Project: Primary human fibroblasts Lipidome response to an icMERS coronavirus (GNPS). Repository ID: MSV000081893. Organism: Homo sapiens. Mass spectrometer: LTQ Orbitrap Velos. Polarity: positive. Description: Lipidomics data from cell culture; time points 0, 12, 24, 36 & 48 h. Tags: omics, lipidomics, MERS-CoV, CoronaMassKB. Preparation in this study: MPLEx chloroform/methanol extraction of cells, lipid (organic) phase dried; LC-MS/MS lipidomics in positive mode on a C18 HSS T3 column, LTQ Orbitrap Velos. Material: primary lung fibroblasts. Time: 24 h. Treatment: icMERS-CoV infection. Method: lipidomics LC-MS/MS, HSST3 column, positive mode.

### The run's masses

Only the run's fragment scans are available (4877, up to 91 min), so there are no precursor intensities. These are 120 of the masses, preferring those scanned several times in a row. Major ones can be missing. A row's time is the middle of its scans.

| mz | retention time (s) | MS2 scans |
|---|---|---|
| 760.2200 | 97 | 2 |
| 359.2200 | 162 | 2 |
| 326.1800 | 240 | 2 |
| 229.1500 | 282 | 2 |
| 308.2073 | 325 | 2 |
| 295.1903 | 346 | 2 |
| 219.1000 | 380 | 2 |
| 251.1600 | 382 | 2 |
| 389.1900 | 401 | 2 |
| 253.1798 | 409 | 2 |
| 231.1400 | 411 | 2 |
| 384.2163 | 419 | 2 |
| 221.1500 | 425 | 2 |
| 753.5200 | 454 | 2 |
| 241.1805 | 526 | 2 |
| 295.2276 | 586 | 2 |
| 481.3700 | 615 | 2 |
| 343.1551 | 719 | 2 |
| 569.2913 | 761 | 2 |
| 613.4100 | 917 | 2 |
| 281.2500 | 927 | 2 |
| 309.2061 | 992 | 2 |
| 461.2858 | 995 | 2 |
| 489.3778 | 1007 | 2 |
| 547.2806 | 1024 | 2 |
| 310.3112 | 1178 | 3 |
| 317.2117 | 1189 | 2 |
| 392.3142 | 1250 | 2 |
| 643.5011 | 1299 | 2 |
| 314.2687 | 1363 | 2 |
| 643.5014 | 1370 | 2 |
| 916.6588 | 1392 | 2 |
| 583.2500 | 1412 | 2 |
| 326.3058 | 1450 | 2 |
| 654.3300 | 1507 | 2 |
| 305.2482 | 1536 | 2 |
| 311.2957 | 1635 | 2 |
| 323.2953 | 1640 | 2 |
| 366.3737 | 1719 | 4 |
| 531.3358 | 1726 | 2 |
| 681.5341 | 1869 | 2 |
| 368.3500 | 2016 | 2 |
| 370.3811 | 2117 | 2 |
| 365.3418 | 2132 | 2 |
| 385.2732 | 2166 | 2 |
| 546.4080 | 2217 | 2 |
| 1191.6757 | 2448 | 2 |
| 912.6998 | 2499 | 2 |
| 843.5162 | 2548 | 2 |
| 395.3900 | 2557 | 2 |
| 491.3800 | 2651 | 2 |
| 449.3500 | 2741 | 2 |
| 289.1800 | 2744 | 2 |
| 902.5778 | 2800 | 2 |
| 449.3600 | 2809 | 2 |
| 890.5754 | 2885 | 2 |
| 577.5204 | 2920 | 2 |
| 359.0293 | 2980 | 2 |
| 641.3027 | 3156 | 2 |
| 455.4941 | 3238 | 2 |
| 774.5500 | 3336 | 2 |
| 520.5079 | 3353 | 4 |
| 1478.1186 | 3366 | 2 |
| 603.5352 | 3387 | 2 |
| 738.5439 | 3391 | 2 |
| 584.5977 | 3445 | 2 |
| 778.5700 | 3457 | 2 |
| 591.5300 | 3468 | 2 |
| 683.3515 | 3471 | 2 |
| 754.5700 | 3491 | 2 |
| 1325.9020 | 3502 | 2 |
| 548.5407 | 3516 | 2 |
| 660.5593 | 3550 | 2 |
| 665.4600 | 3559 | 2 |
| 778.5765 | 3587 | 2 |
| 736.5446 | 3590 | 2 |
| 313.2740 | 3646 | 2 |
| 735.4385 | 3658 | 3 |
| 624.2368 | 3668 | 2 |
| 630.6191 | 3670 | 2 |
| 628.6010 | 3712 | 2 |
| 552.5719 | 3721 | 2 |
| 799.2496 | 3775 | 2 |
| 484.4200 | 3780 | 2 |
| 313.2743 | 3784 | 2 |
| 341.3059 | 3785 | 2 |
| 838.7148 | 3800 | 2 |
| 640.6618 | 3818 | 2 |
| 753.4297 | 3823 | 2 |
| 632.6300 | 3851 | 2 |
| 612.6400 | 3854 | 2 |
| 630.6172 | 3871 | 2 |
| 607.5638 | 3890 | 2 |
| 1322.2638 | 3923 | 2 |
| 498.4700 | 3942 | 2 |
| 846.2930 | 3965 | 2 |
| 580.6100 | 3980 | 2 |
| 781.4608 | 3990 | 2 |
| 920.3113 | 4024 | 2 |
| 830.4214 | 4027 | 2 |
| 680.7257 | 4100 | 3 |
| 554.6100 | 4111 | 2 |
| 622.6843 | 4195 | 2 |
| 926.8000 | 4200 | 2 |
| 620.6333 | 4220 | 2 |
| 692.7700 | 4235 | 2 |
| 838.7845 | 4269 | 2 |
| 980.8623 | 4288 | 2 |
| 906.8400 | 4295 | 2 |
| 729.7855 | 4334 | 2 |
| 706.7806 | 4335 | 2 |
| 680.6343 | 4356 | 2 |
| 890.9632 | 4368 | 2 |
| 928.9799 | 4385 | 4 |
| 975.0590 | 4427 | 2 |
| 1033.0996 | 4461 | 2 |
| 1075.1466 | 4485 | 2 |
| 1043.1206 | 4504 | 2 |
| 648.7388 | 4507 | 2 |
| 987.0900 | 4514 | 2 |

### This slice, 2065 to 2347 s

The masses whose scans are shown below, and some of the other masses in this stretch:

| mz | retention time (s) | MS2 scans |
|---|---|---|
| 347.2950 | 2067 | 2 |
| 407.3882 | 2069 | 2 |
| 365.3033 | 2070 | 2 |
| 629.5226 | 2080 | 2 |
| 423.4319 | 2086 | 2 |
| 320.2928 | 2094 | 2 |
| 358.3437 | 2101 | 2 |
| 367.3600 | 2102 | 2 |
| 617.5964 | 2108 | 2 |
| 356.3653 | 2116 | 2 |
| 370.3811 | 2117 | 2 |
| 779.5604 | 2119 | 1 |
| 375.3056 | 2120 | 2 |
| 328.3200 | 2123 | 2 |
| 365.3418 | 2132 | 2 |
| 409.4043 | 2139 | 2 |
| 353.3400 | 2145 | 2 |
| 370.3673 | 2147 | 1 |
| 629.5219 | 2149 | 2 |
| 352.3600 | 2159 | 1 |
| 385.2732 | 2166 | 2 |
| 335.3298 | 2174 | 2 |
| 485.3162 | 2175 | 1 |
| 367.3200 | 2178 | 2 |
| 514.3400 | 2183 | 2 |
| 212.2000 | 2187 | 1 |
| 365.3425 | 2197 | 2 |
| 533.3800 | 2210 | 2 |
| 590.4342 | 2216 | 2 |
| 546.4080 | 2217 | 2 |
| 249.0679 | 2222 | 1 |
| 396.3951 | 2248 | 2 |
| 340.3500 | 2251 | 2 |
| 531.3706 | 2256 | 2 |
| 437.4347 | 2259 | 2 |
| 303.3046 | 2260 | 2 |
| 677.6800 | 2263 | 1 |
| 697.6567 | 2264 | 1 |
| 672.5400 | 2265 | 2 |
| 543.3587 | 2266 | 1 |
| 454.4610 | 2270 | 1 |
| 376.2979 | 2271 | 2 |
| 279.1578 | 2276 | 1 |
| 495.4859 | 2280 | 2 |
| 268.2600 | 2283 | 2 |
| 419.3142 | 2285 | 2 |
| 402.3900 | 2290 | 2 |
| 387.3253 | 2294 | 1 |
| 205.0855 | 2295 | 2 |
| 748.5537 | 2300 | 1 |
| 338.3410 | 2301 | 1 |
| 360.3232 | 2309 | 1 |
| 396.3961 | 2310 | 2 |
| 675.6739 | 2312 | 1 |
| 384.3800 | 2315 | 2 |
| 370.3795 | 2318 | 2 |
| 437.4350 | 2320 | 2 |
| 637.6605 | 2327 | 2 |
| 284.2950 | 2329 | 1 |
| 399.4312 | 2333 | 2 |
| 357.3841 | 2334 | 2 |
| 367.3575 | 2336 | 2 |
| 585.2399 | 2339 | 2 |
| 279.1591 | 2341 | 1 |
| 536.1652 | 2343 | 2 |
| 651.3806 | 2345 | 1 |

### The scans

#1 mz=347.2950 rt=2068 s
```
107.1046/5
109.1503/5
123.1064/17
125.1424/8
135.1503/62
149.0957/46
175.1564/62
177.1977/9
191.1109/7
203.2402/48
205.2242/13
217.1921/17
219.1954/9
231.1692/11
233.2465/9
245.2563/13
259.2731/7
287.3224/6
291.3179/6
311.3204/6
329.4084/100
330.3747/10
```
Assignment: Composition C23H39O2+; not identified further. This scan alone may not settle the call. Much of the strong signal is not assigned to this ion.

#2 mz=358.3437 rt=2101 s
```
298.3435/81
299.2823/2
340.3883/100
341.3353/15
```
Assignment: Best ion formula, uncertain: C20H44N3O2+. This scan alone may not settle the call.

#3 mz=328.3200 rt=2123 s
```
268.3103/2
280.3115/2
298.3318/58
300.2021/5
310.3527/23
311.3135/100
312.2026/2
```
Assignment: Best ion formula, uncertain: C20H42NO2+. Much of the strong signal is not assigned to this ion.

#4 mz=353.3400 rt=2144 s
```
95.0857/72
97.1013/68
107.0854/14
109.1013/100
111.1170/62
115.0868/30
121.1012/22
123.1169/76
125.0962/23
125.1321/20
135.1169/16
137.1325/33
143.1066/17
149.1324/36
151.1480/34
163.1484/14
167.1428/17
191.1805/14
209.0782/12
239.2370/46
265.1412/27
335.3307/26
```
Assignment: Likely formula C23H44O2 ([M+H]+, ion C23H45O2+).
Fragment ions:
335.3307 C23H43O+ loss of H2O
239.2370 C16H31O+ loss of C7H14O
191.1805 C14H23+
167.1428 C11H19O+ loss of C12H26O
163.1484 C12H19+
151.1480 C11H19+
149.1324 C11H17+
143.1066 C8H15O2+
137.1325 C10H17+
135.1169 C10H15+
125.1321 C9H17+
125.0962 C8H13O+
123.1169 C9H15+
121.1012 C9H13+
111.1170 C8H15+
109.1013 C8H13+
107.0854 C8H11+
97.1013 C7H13+
95.0857 C7H11+

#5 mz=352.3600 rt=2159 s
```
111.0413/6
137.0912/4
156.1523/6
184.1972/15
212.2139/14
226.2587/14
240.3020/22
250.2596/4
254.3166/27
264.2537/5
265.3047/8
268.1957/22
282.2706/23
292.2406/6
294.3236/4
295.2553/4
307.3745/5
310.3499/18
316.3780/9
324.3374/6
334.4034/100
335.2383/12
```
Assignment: Best ion formula, uncertain: C23H46NO+. This scan alone may not settle the call.

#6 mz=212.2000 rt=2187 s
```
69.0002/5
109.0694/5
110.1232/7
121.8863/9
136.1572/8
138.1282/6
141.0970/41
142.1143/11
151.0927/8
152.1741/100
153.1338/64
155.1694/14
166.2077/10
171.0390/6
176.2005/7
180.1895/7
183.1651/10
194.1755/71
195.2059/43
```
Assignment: Low-mass fragments fit 138.1282 C9H16N+.

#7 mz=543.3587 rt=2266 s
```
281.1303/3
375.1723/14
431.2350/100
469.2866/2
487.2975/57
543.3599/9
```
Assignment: Likely formula C33H51O4P ([M+H]+, ion C33H52O4P+).
Fragment ions:
543.3599 precursor
487.2975 C29H44O4P+ loss of C4H8
431.2350 C25H36O4P+ loss of C8H16
375.1723 C21H28O4P+ loss of C12H24

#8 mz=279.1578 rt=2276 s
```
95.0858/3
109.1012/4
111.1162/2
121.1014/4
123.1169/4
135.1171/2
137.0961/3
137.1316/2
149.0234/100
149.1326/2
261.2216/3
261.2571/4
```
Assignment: Level 3: C16H22O4 | [M+H]+ | Dibutyl phthalate or isomer | CCCCOC(=O)c1ccccc1C(=O)OCCCC. Compound class: Benzene and substituted derivatives.
Fragment ions:
149.0234 C8H5O3+ loss of C8H18O
137.1316 C10H17+ loss of C6H6O4
137.0961 C9H13O+ loss of C7H10O3
135.1171 C10H15+ loss of C6H8O4
123.1169 C9H15+ loss of C7H8O4
121.1014 C9H13+ loss of C7H10O4
109.1012 C8H13+ loss of C8H10O4
95.0858 C7H11+ loss of C9H12O4

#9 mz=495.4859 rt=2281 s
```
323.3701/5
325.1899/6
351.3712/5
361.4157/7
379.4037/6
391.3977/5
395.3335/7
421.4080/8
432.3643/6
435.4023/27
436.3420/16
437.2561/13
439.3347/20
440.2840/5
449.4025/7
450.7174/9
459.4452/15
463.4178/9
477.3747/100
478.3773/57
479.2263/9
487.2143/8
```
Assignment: Best ion formula, uncertain: C31H63N2O2+. This scan alone may not settle the call. Much of the strong signal is not assigned to this ion.

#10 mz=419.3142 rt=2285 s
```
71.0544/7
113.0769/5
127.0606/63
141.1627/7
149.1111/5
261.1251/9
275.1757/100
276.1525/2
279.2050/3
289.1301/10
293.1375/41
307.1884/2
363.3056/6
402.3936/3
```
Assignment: Best ion formula, uncertain: C26H43O4+. This scan alone may not settle the call. Much of the strong signal is not assigned to this ion.

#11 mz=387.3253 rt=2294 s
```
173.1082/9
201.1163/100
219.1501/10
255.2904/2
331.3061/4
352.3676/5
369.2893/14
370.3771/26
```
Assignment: Best ion formula, uncertain: C24H44NaO2+. Another ion of the same compound would help confirm this. Much of the strong signal is not assigned to this ion.

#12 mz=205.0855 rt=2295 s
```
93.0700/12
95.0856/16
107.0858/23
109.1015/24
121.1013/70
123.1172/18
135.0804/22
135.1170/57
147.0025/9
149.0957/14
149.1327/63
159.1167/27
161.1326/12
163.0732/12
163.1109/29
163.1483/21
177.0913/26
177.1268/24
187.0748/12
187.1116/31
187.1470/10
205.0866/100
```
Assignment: Composition C12H13O3+; not identified further.

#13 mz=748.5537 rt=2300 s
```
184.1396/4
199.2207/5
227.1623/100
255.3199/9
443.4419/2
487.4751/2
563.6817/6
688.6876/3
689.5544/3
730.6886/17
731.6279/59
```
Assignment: Best ion formula, uncertain: C40H79NO9P+. This scan alone may not settle the call.

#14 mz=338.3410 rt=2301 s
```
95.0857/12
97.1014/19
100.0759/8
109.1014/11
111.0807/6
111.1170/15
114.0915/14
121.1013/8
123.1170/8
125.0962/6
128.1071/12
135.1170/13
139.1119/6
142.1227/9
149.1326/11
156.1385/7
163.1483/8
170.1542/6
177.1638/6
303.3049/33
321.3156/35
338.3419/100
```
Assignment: Likely formula C22H43NO ([M+H]+, ion C22H44NO+). Likely class: Fatty Acyls.
Fragment ions:
338.3419 precursor
321.3156 C22H41O+ loss of NH3
303.3049 C22H39+ loss of H2O + NH3
177.1638 C13H21+
170.1542 C10H20NO+ loss of C12H24
163.1483 C12H19+
156.1385 C9H18NO+ loss of C13H26
149.1326 C11H17+
142.1227 C8H16NO+ loss of C14H28
139.1119 C9H15O+ loss of C13H29N
135.1170 C10H15+
128.1071 C7H14NO+
125.0962 C8H13O+
123.1170 C9H15+
121.1013 C9H13+
114.0915 C6H12NO+
111.1170 C8H15+
111.0807 C7H11O+
109.1014 C8H13+
100.0759 C5H10NO+
97.1014 C7H13+
95.0857 C7H11+

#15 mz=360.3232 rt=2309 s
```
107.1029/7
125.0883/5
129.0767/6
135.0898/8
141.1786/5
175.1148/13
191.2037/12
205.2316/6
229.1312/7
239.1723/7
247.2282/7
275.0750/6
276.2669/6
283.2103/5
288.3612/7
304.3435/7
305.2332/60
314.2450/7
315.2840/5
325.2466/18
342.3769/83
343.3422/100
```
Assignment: Best ion formula, uncertain: C22H43NNaO+. Another ion of the same compound would help confirm this.

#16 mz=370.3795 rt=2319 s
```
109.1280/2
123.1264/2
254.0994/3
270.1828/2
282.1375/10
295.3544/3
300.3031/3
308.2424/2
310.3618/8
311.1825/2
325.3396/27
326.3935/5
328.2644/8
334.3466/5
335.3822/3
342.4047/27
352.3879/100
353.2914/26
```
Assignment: Best ion formula, uncertain: C22H48N3O+. This scan alone may not settle the call. Much of the strong signal is not assigned to this ion.

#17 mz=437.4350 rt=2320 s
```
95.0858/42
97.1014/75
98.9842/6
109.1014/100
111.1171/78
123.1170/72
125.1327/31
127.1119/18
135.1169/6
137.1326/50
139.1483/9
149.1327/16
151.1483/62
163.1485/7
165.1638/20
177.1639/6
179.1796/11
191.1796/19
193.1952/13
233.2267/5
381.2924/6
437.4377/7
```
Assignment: Likely formula C29H56O2 ([M+H]+, ion C29H57O2+).
Fragment ions:
437.4377 precursor
233.2267 C17H29+
193.1952 C14H25+
191.1796 C14H23+
179.1796 C13H23+
177.1639 C13H21+
165.1638 C12H21+
163.1485 C12H19+
151.1483 C11H19+
149.1327 C11H17+
139.1483 C10H19+
137.1326 C10H17+
135.1169 C10H15+
127.1119 C8H15O+
125.1327 C9H17+
123.1170 C9H15+
111.1171 C8H15+
109.1014 C8H13+
97.1014 C7H13+
95.0858 C7H11+

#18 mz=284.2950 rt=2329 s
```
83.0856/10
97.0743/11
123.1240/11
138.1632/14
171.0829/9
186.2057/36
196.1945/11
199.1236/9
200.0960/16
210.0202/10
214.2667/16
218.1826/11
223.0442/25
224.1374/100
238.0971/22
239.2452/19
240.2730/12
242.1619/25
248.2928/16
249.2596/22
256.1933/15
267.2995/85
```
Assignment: Best ion formula, uncertain: C18H38NO+.

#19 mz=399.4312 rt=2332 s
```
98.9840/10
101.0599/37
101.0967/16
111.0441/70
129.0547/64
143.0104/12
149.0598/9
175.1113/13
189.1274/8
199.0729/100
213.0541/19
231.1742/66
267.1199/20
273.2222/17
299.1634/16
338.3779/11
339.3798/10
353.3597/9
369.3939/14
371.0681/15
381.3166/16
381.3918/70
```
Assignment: Unknown.

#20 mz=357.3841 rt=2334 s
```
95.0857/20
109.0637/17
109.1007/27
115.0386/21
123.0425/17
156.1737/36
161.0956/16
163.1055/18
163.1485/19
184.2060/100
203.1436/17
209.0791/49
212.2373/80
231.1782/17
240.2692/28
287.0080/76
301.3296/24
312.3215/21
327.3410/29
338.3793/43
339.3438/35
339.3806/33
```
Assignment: Low-mass fragments fit 156.1737 C10H22N+, 95.0857 C7H11+.

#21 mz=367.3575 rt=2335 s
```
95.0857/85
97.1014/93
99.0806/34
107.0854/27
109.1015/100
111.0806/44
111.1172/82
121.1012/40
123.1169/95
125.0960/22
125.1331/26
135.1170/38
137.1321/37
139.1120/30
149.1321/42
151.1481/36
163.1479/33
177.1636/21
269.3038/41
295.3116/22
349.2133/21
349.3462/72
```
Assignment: Tentatively the lipid FA 24:1 (C24H46O2, [M+H]+).
Fragment ions:
349.3462 C24H45O+ loss of H2O
177.1636 C13H21+
163.1479 C12H19+
151.1481 C11H19+
149.1321 C11H17+
139.1120 C9H15O+
137.1321 C10H17+
135.1170 C10H15+
125.1331 C9H17+
125.0960 C8H13O+
123.1169 C9H15+
121.1012 C9H13+
111.1172 C8H15+
111.0806 C7H11O+
109.1015 C8H13+
107.0854 C8H11+
99.0806 C6H11O+
97.1014 C7H13+
95.0857 C7H11+

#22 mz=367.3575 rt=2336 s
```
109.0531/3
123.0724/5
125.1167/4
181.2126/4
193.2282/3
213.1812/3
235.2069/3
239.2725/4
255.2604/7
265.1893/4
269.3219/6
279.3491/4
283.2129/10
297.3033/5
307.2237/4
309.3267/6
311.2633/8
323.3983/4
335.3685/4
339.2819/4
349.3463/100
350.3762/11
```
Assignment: Likely the lipid FA 24:1 (C24H46O2, [M+H]+).
Fragment ions:
349.3463 C24H45O+ loss of H2O
269.3219 C19H41+ loss of C5H6O2

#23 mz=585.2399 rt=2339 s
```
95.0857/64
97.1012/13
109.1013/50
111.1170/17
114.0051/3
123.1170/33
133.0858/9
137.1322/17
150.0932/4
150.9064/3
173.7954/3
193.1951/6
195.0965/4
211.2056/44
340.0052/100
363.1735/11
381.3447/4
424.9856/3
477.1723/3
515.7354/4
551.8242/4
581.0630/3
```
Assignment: Low-mass fragments fit 137.1322 C10H17+, 123.1170 C9H15+, 111.1170 C8H15+, 109.1013 C8H13+, 97.1012 C7H13+, 95.0857 C7H11+.

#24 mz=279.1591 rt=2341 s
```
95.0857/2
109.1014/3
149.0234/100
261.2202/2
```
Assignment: [M+H]+ of C16H22O4; a weak lead is Dibutyl phthalate, CCCCOC(=O)c1ccccc1C(=O)OCCCC or something close to it. Likely class: Benzene and substituted derivatives.
Fragment ions:
149.0234 C8H5O3+ loss of C8H18O

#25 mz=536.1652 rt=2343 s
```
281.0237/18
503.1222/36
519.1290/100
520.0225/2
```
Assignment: Reads as siloxane background ion. This scan alone may not settle the call.

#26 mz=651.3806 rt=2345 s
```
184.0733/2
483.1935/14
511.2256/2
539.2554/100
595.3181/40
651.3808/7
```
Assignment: Candidate ion formulas, none certain: C39H56O6P+, score 0.22; C28H59O16+, score 0.10. Mass differences fit C4H8 to 595.3181.

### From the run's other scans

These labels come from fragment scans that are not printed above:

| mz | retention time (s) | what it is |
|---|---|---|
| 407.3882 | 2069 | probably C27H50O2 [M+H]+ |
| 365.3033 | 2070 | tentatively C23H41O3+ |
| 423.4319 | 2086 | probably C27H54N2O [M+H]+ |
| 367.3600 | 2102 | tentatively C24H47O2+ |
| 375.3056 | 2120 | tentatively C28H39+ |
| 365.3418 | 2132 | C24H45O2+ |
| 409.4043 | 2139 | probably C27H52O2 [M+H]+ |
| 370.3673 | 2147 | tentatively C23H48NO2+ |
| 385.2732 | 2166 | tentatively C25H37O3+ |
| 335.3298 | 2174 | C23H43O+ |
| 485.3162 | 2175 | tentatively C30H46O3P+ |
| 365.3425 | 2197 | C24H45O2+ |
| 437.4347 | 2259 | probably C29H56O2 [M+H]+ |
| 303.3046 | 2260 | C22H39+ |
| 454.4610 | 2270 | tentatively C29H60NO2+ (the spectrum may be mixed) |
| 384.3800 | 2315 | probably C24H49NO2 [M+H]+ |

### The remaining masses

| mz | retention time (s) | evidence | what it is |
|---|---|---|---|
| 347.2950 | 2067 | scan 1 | probably C23H39O2+ (the spectrum may be mixed) |
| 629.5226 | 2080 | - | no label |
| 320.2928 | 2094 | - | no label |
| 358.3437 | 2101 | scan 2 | tentatively C20H44N3O2+ |
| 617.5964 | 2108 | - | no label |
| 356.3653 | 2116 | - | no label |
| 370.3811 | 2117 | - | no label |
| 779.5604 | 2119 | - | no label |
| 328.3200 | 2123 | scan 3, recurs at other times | tentatively C20H42NO2+ (the spectrum may be mixed) (perhaps background, or a peak's tail) |
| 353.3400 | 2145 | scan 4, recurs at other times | probably C23H44O2 [M+H]+ (perhaps background, or a peak's tail) |
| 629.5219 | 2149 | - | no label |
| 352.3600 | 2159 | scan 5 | tentatively C23H46NO+ |
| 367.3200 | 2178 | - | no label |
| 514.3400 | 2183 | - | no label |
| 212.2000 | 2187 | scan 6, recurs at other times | no label (perhaps background, or a peak's tail) |
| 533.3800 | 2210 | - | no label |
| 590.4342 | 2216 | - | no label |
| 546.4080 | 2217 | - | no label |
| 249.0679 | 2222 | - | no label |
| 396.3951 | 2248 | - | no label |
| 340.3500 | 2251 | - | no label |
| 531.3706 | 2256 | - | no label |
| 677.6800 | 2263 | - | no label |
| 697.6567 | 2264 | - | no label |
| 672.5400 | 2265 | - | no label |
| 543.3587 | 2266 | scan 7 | probably C33H51O4P [M+H]+ |
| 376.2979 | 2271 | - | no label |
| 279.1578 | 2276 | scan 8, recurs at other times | tentatively Dibutyl phthalate or an isomer, C16H22O4 [M+H]+, usually a lab contaminant (perhaps background, or a peak's tail) |
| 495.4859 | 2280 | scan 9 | tentatively C31H63N2O2+ (the spectrum may be mixed) |
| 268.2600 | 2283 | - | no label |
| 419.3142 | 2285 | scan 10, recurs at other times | tentatively C26H43O4+ (the spectrum may be mixed) (perhaps background, or a peak's tail) |
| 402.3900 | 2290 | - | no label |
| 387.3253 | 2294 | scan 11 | tentatively C24H44NaO2+ (the spectrum may be mixed) |
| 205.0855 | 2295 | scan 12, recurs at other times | probably C12H13O3+ (perhaps background, or a peak's tail) |
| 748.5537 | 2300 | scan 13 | tentatively C40H79NO9P+ |
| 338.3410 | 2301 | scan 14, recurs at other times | probably C22H43NO [M+H]+ (perhaps background, or a peak's tail) |
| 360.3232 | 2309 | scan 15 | tentatively C22H43NNaO+ |
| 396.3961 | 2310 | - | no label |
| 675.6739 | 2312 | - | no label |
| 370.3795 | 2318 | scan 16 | tentatively C22H48N3O+ (the spectrum may be mixed) |
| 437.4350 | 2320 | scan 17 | probably C29H56O2 [M+H]+ |
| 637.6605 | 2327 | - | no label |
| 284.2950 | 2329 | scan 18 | tentatively C18H38NO+ |
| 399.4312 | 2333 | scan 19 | no label |
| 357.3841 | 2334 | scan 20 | no label |
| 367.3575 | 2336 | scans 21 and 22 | likely FA 24:1, C24H46O2 [M+H]+ |
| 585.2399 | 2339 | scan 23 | no label |
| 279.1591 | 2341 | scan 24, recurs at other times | tentatively Dibutyl phthalate or an isomer, C16H22O4 [M+H]+, usually a lab contaminant (perhaps background, or a peak's tail) |
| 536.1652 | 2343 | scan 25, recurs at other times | probably a siloxane background ion (perhaps background, or a peak's tail) |
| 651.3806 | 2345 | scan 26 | no label |